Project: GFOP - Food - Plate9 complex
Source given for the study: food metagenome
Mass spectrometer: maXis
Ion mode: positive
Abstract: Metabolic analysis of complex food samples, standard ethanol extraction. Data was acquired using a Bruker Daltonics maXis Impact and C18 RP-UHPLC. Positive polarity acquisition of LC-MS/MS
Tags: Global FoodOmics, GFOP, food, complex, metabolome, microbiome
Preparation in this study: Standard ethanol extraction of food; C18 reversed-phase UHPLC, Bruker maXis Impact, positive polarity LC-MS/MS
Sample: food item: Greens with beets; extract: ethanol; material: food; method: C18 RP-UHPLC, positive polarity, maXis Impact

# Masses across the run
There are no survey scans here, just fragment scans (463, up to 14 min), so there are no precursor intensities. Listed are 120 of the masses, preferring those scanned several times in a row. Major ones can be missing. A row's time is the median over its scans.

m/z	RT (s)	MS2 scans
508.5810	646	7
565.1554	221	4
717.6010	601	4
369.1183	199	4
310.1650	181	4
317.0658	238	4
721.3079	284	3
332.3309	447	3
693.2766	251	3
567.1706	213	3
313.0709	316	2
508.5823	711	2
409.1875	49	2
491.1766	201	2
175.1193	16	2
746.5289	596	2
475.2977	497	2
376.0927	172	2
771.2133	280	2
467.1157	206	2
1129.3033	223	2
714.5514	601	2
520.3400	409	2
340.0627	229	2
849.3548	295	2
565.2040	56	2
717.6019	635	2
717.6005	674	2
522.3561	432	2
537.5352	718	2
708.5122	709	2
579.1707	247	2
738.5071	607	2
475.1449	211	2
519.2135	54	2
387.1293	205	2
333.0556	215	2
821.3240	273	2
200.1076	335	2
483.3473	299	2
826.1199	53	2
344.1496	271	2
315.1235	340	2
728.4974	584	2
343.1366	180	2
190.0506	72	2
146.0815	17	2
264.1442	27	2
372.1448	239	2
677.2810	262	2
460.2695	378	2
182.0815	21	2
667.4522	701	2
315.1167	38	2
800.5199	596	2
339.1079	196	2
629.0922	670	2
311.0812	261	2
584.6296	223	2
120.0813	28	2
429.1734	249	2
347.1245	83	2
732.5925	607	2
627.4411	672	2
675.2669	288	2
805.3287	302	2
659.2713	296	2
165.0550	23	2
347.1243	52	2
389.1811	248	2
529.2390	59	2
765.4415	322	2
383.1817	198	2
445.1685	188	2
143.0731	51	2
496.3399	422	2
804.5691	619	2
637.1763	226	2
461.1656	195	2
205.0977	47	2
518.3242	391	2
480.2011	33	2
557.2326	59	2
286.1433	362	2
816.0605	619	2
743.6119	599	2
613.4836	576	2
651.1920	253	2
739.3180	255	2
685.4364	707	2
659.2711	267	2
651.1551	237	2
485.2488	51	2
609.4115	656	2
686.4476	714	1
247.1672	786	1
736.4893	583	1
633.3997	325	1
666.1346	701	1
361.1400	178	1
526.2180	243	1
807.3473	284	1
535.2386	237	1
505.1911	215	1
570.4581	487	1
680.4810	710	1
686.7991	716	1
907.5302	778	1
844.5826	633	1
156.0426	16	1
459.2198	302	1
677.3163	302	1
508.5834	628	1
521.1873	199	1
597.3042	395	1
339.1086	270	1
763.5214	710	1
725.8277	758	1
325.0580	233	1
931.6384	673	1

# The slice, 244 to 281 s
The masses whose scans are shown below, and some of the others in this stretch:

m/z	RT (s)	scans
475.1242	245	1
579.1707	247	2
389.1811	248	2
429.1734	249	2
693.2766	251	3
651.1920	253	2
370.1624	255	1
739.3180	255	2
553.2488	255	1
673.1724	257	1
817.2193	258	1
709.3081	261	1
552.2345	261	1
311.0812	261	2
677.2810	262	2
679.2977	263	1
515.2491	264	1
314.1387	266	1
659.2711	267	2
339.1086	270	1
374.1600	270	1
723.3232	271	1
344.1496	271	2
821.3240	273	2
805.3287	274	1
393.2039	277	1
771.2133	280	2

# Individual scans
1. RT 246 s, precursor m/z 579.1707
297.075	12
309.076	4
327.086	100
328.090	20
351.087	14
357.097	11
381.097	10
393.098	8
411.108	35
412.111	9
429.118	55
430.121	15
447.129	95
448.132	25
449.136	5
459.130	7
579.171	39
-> Likely formula C27H30O14 ([M+H]+, ion C27H31O14+).
Annotated peaks: 309.076 C18H13O5+; 327.086 C18H15O6+; 351.087 C20H15O6+; 357.097 C19H17O7+; 381.097 C21H17O7+; 411.108 C22H19O8+; 429.118 C22H21O9+; 447.129 C22H23O10+; 459.130 C23H23O10+; 579.171 C27H31O14+ (precursor)

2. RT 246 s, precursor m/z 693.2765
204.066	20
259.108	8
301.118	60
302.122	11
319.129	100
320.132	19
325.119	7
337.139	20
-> Likely formula C35H40N4O11 ([M+H]+, ion C35H41N4O11+).
Candidates for C35H40N4O11 [M+H]+, with the chance of each: 0.11 COC(=O)C1C(=O)c2c([nH]c(Cc3[nH]c(C=O)c(C)c3CCO)c2C)C1c1[nH]c(C=C2NC(=O)C(C(O)CO)=C2CO)c(C)c1CCC(=O)O (in silico); 0.89 something else
Annotated peaks: 204.066 C11H10NO3+; 259.108 C14H15N2O3+; 301.118 C16H17N2O4+; 319.129 C16H19N2O5+; 325.119 C18H17N2O4+; 337.139 C16H21N2O6+

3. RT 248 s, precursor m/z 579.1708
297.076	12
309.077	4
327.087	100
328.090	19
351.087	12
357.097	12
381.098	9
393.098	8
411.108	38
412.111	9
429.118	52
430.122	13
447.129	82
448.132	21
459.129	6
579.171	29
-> Likely formula C27H30O14 ([M+H]+, ion C27H31O14+).
Annotated peaks: 297.076 C17H13O5+; 309.077 C18H13O5+; 327.087 C18H15O6+; 351.087 C20H15O6+; 357.097 C19H17O7+; 381.098 C21H17O7+; 411.108 C22H19O8+; 429.118 C22H21O9+; 447.129 C22H23O10+; 459.129 C23H23O10+; 579.171 C27H31O14+ (precursor)

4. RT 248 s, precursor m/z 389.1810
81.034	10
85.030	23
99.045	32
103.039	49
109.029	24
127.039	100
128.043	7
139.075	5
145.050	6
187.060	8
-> Composition C18H29O9+; not identified further.
Annotated peaks: 81.034 C5H5O+; 85.030 C4H5O2+; 99.045 C5H7O2+; 103.039 C4H7O3+; 109.029 C6H5O2+; 127.039 C6H7O3+; 145.050 C6H9O4+; 187.060 C8H11O5+

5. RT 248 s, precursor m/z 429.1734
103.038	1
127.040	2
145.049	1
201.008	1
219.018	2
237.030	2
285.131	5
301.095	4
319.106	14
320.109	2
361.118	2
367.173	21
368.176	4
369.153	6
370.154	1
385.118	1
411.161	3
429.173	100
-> Likely formula C18H30O10 ([M+Na]+, ion C18H30NaO10+).
Candidates for C18H30O10 [M+Na]+, with the chance of each: 0.14 CCC=CCCOC1OC(COC(=O)CC(C)(O)CC(=O)O)C(O)C(O)C1O (in silico); 0.86 something else
Annotated peaks: 103.038 C4H7O3+; 127.040 C6H7O3+; 145.049 C6H9O4+; 285.131 C12H22NaO6+; 367.173 C17H28NaO7+ (loss of CH2O3); 369.153 C16H26NaO8+ (loss of C2H4O2); 429.173 C18H30NaO10+ (precursor)

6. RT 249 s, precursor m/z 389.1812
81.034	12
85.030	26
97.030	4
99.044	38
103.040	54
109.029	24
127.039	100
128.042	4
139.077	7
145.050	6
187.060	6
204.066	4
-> Composition C18H29O9+; not identified further.
Annotated peaks: 81.034 C5H5O+; 85.030 C4H5O2+; 99.044 C5H7O2+; 103.040 C4H7O3+; 109.029 C6H5O2+; 127.039 C6H7O3+; 145.050 C6H9O4+; 187.060 C8H11O5+

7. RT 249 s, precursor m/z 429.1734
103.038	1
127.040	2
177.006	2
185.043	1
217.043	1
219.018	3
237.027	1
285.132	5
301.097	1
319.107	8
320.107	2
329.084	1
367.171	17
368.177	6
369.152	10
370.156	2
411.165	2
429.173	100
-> Likely formula C18H30O10 ([M+Na]+, ion C18H30NaO10+).

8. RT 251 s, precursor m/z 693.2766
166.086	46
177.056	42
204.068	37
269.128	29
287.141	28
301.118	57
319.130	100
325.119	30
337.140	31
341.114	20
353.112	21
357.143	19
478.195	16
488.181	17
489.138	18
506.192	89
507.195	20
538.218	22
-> Ion formula probably C35H41N4O11+. This scan alone may not settle the call.
Annotated peaks: 166.086 C9H12NO2+; 177.056 C10H9O3+; 269.128 C13H19NO5+•; 287.141 C16H19N2O3+; 301.118 C16H17N2O4+; 319.130 C16H19N2O5+; 325.119 C18H17N2O4+; 337.140 C16H21N2O6+; 341.114 C18H17N2O5+; 478.195 C23H30N2O9+•; 489.138 C22H23N3O10+•; 506.192 C27H28N3O7+

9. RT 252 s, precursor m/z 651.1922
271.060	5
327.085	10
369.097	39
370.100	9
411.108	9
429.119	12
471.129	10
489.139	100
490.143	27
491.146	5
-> Likely formula C30H34O16 ([M+H]+, ion C30H35O16+).
Annotated peaks: 271.060 C15H11O5+; 369.097 C20H17O7+; 411.108 C22H19O8+; 429.119 C22H21O9+; 471.129 C24H23O10+; 489.139 C24H25O11+

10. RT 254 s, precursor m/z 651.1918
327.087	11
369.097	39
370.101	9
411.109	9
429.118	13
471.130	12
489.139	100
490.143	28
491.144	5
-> Likely formula C30H34O16 ([M+H]+, ion C30H35O16+).
Annotated peaks: 327.087 C18H15O6+; 369.097 C20H17O7+; 411.109 C22H19O8+; 429.118 C22H21O9+; 471.130 C24H23O10+; 489.139 C24H25O11+

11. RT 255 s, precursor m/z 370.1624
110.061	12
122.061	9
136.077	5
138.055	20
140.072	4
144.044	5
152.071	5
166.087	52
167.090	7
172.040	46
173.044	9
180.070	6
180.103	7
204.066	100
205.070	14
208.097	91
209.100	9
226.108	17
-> Small ions: 122.061 C7H8NO+, 110.061 C6H8NO+. No confident formula. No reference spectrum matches.

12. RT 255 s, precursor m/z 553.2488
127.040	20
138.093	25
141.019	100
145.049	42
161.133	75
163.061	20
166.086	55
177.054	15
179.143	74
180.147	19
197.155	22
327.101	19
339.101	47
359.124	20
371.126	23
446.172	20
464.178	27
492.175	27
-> Small ions: 161.133 C12H17+, 141.019 C6H5O4+, 127.040 C6H7O3+. No confident formula. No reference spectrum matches.

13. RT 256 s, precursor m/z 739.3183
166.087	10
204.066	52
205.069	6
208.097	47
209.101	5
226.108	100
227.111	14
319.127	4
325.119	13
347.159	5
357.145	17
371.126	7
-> No confident formula. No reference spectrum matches.

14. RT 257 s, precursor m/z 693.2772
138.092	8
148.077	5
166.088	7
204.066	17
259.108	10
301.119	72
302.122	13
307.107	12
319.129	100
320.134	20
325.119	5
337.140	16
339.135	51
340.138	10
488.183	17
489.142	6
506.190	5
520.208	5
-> Likely formula C35H40N4O11 ([M+H]+, ion C35H41N4O11+).
Candidates for C35H40N4O11 [M+H]+, with the chance of each: 0.05 COC(=O)C1C(=O)c2c([nH]c(Cc3[nH]c(C=O)c(C)c3CCO)c2C)C1c1[nH]c(C=C2NC(=O)C(C(O)C(O)O)=C2C)c(C)c1CCC(=O)O (in silico); 0.05 COC(=O)C1C(=O)c2c([nH]c(Cc3[nH]c(C=O)c(C)c3CCO)c2C)C1c1[nH]c(C=C2NC(=O)C(C(O)CO)=C2CO)c(C)c1CCC(=O)O (in silico); 0.90 something else
Annotated peaks: 138.092 C8H12NO+; 148.077 C9H10NO+; 204.066 C11H10NO3+; 259.108 C14H15N2O3+; 301.119 C16H17N2O4+; 307.107 C18H15N2O3+; 319.129 C16H19N2O5+; 325.119 C18H17N2O4+; 337.140 C16H21N2O6+; 339.135 C19H19N2O4+; 488.183 C27H26N3O6+

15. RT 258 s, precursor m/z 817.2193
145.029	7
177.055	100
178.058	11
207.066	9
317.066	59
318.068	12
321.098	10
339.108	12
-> [M+H]+ of C38H40O20; a weak lead is COc1cc(C=CC(=O)OCC2OC(OC3C(Oc4c(-c5ccc(O)c(OC)c5)oc5cc(O)cc(O)c5c4=O)OC(CO)C(O)C3O)C(O)C(O)C2O)ccc1O or something close to it.
Candidates for C38H40O20 [M+H]+, with the chance of each: 0.17 COc1cc(C=CC(=O)OCC2OC(OC3C(Oc4c(-c5ccc(O)c(OC)c5)oc5cc(O)cc(O)c5c4=O)OC(CO)C(O)C3O)C(O)C(O)C2O)ccc1O; 0.03 COc1cc(C=CC(=O)OCC2OC(Oc3c(-c4ccc(O)c(OC)c4)oc4cc(O)cc(O)c4c3=O)C(OC3OC(CO)C(O)C(O)C3O)C(O)C2O)ccc1O (in silico); 0.03 COc1cc(C=CC(=O)OCC2OC(Oc3c(-c4ccc(O)c(OC)c4)oc4cc(OC5OC(CO)C(O)C(O)C5O)cc(O)c4c3=O)C(O)C(O)C2O)ccc1O (in silico); 0.77 something else
Annotated peaks: 145.029 C9H5O2+; 177.055 C10H9O3+; 207.066 C11H11O4+; 317.066 C16H13O7+; 321.098 C16H17O7+; 339.108 C16H19O8+

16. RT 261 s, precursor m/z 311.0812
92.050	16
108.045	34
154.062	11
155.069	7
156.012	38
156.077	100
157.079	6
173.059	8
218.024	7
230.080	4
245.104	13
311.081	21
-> Likely Sulfadimethoxine, COc1cc(NS(=O)(=O)c2ccc(N)cc2)nc(OC)n1 (C12H14N4O4S, [M+H]+).
Candidates for C12H14N4O4S [M+H]+, with the chance of each: 0.79 Sulfadimethoxine, COc1cc(NS(=O)(=O)c2ccc(N)cc2)nc(OC)n1; 0.09 sulphamoprine, COc1cc(OC)nc(NS(=O)(=O)c2ccc(N)cc2)n1; 0.05 Sulfadoxine, COc1ncnc(NS(=O)(=O)c2ccc(N)cc2)c1OC; 0.07 something else
Annotated peaks: 92.050 C6H6N+ (*c1ccc(N)cc1); 108.045 C6H6NO+; 154.062 C6H8N3O2+ (*Nc1cc(OC)nc(OC)n1); 156.012 C6H6NO2S+ (*S(=O)(=O)c1ccc(N)cc1); 156.077 C6H10N3O2+ (*Nc1cc(OC)nc(OC)n1); 218.024 C6H8N3O4S+ (*S(=O)(=O)Nc1cc(OC)nc(OC)n1); 245.104 C12H13N4O2+ (loss of H2O2S); 311.081 C12H15N4O4S+ (precursor)

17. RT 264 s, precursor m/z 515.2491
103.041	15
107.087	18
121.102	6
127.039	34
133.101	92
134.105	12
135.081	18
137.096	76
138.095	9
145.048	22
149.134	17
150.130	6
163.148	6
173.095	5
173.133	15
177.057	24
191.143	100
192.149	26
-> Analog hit: a known compound | CC1=C(C=CC(C)OC2OC(CO)C(O)C(O)C2OC2OCC(O)(CO)C2O)C(C)(C)CC(=O)C1 | [M+H]+ | delta +12.0000 | +C. Ion C25H39O11+, neutral C25H38O11. Treat the relationship as a lead only.
Annotated peaks: 107.087 C8H11+; 121.102 C9H13+; 133.101 C10H13+; 135.081 C9H11O+; 137.096 C9H13O+; 149.134 C11H17+; 163.148 C12H19+; 173.133 C13H17+; 191.143 C13H19O+

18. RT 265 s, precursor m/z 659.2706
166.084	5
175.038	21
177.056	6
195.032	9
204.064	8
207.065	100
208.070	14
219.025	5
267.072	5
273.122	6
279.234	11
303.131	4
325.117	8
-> Likely formula C35H38N4O9 ([M+H]+, ion C35H39N4O9+). This scan alone may not settle the call.
Candidates for C35H38N4O9 [M+H]+, with the chance of each: 0.11 COC(=O)C1C(=O)c2c([nH]c(Cc3[nH]c(C=O)c(C)c3CCO)c2C)C1c1[nH]c(C=C2NC(=O)C(C3CO3)=C2C)c(C)c1CCC(=O)O (in silico); 0.89 something else
Annotated peaks: 175.038 C8H5N3O2+•; 177.056 C10H9O3+; 207.065 C11H11O4+; 267.072 C9H15O9+; 303.131 C11H19N4O6+

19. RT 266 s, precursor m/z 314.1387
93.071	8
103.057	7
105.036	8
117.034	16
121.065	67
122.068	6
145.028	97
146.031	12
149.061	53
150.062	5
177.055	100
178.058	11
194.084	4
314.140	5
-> Level 2: feruloyltyramine | C18H19NO4 | [M+H]+ | COc1cc(C=CC(O)=NCCc2ccc(O)cc2)ccc1O.
Annotated peaks: 93.071 C7H9+; 117.034 C8H5O+; 121.065 C8H9O+ (*CCc1ccc(O)cc1); 145.028 C9H5O2+; 149.061 C9H9O2+ (*C=Cc1ccc(O)c(OC)c1); 177.055 C10H9O3+; 314.140 C18H20NO4+ (precursor)

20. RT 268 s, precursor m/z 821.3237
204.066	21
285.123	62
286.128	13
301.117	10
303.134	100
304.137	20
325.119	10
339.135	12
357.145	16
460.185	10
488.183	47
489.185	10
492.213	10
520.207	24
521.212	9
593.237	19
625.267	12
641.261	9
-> Ion formula probably C41H49N4O14+.
Annotated peaks: 204.066 C11H10NO3+; 285.123 C16H17N2O3+; 303.134 C16H19N2O4+; 325.119 C18H17N2O4+; 339.135 C19H19N2O4+; 357.145 C19H21N2O5+; 460.185 C23H28N2O8+•; 488.183 C27H26N3O6+

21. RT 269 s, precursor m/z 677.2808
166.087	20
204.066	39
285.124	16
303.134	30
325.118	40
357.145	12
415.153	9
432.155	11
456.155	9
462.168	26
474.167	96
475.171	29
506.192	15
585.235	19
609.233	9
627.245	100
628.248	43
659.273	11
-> Likely formula C35H40N4O10 ([M+H]+, ion C35H41N4O10+).
Candidates for C35H40N4O10 [M+H]+, with the chance of each: 0.11 Ep-PxB-3, COC(=O)C1C(=O)c2c([nH]c(Cc3[nH]c(C=O)c(C)c3CCO)c2C)C1c1[nH]c(C=C2NC(=O)C(C(O)CO)=C2C)c(C)c1CCC(=O)O (in silico); 0.89 something else
Annotated peaks: 166.087 C9H12NO2+; 204.066 C11H10NO3+; 285.124 C16H17N2O3+; 303.134 C16H19N2O4+; 325.118 C18H17N2O4+; 357.145 C19H21N2O5+; 415.153 C21H23N2O7+; 432.155 C24H22N3O5+; 462.168 C25H24N3O6+; 474.167 C26H24N3O6+; 506.192 C27H28N3O7+; 585.235 C32H33N4O7+ (loss of C3H8O3); 627.245 C34H35N4O8+; 659.273 C35H39N4O9+ (loss of H2O)

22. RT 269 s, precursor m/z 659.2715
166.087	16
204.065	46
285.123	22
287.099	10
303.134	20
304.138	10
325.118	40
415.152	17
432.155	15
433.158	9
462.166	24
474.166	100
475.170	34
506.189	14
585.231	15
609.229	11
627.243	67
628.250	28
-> Likely formula C35H38N4O9 ([M+H]+, ion C35H39N4O9+).
Candidates for C35H38N4O9 [M+H]+, with the chance of each: 0.14 COC(=O)C1C(=O)c2c([nH]c(Cc3[nH]c(C=O)c(C)c3CCO)c2C)C1c1[nH]c(C=C2NC(=O)C(C3CO3)=C2C)c(C)c1CCC(=O)O (in silico); 0.86 something else
Annotated peaks: 166.087 C9H12NO2+; 204.065 C9H8N4O2+•; 285.123 C13H19NO6+•; 287.099 C10H15N4O6+; 303.134 C16H19N2O4+; 325.118 C18H17N2O4+; 415.152 C21H23N2O7+; 433.158 C28H21N2O3+; 462.166 C25H24N3O6+

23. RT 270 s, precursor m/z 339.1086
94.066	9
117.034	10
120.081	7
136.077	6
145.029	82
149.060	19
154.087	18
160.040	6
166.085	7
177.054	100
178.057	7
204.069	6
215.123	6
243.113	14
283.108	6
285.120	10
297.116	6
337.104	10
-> Ion formula probably C16H19O8+. This spectrum alone may not be enough to confirm it.

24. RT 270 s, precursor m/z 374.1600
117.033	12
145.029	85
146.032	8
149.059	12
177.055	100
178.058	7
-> Composition C20H24NO6+; not identified further.
Annotated peaks: 117.033 C8H5O+; 145.029 C9H5O2+; 177.055 C10H9O3+

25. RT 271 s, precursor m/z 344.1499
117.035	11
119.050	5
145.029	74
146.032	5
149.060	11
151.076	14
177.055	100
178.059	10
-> [M+H]+ of n-feruloyl-3-methoxytyramine (C19H21NO5); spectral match. COc1cc(C=CC(O)=NCCc2ccc(O)c(OC)c2)ccc1O.
Annotated peaks: 117.035 C8H5O+; 119.050 C8H7O+; 145.029 C9H5O2+; 149.060 C9H9O2+; 151.076 C9H11O2+; 177.055 C10H9O3+

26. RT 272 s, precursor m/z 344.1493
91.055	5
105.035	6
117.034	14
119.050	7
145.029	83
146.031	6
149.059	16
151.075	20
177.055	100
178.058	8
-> C19H21NO5, seen as [M+H]+. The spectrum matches n-feruloyl-3-methoxytyramine, c1(O)ccc(CCN=C(O)C=Cc2ccc(O)c(OC)c2)cc1OC (MSI level 2).
Annotated peaks: 117.034 C8H5O+; 119.050 C8H7O+; 145.029 C9H5O2+; 149.059 C9H9O2+; 151.075 C9H11O2+; 177.055 C10H9O3+

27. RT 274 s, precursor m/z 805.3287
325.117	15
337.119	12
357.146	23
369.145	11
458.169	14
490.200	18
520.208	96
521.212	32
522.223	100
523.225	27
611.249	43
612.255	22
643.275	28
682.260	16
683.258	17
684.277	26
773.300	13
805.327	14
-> Likely formula C41H48N4O13 ([M+H]+, ion C41H49N4O13+).
Annotated peaks: 337.119 C19H17N2O4+; 357.146 C19H21N2O5+; 369.145 C20H21N2O5+; 490.200 C27H28N3O6+; 643.275 C34H43O12+; 682.260 C34H40N3O12+; 683.258 C33H39N4O12+; 684.277 C34H42N3O12+; 805.327 C41H49N4O13+ (precursor)

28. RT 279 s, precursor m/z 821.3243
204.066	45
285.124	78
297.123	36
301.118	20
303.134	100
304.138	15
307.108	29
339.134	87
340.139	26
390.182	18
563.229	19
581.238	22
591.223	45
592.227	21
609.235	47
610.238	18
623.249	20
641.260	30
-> Likely formula C41H48N4O14 ([M+H]+, ion C41H49N4O14+). Class: Tetrapyrroles and derivatives.
Candidates for C41H48N4O14 [M+H]+, with the chance of each: 0.10 COC(=O)C1C(=O)c2c([nH]c(Cc3[nH]c(C=O)c(C)c3CCOC3OC(CO)C=C(O)C3O)c2C)C1c1[nH]c(C=C2NC(=O)C(C(O)CO)=C2C)c(C)c1CCC(=O)O (in silico); 0.90 something else
Annotated peaks: 204.066 C11H10NO3+; 285.124 C16H17N2O3+; 297.123 C17H17N2O3+; 301.118 C16H17N2O4+; 303.134 C16H19N2O4+; 307.108 C18H15N2O3+; 339.134 C19H19N2O4+; 390.182 C23H24N3O3+

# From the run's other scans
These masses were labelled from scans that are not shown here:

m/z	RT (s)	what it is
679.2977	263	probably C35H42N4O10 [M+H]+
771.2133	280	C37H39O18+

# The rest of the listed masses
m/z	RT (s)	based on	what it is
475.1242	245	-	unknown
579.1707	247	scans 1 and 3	probably C27H30O14 [M+H]+
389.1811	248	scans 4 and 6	C18H29O9+
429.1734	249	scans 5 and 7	probably C18H30O10 [M+Na]+
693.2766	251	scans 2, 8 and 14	probably C35H40N4O11 [M+H]+
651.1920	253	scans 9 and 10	probably C30H34O16 [M+H]+
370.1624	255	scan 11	unknown
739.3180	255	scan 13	unknown
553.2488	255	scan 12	unknown
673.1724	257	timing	probably [M+Na]+ of the molecule that gives 651.1920 (C30H34O16)
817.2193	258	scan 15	tentatively COc1cc(C=CC(=O)OCC2OC(OC3C(Oc4c(-c5ccc(O)c(OC)c5)oc5cc(O)cc(O)c5c4=O)OC(CO)C(O)C3O)C(O)C(O)C2O)ccc1O or an isomer, C38H40O20 [M+H]+
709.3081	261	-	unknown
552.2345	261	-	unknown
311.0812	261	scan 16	likely Sulfadimethoxine, C12H14N4O4S [M+H]+, often an added standard
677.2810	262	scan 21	probably C35H40N4O10 [M+H]+
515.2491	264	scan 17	probably C25H38O11 [M+H]+
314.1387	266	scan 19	putatively feruloyltyramine, C18H19NO4 [M+H]+
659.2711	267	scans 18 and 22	probably C35H38N4O9 [M+H]+
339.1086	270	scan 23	tentatively C16H19O8+
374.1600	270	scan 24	C20H24NO6+
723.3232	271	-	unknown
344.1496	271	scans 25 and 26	putatively n-feruloyl-3-methoxytyramine, C19H21NO5 [M+H]+
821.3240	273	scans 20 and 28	probably C41H48N4O14 [M+H]+
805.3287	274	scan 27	probably C41H48N4O13 [M+H]+
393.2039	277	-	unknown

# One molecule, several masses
- At 253 s, 2 masses probably come from one molecule, C30H34O16: 651.1920 [M+H]+ and 673.1724 [M+Na]+.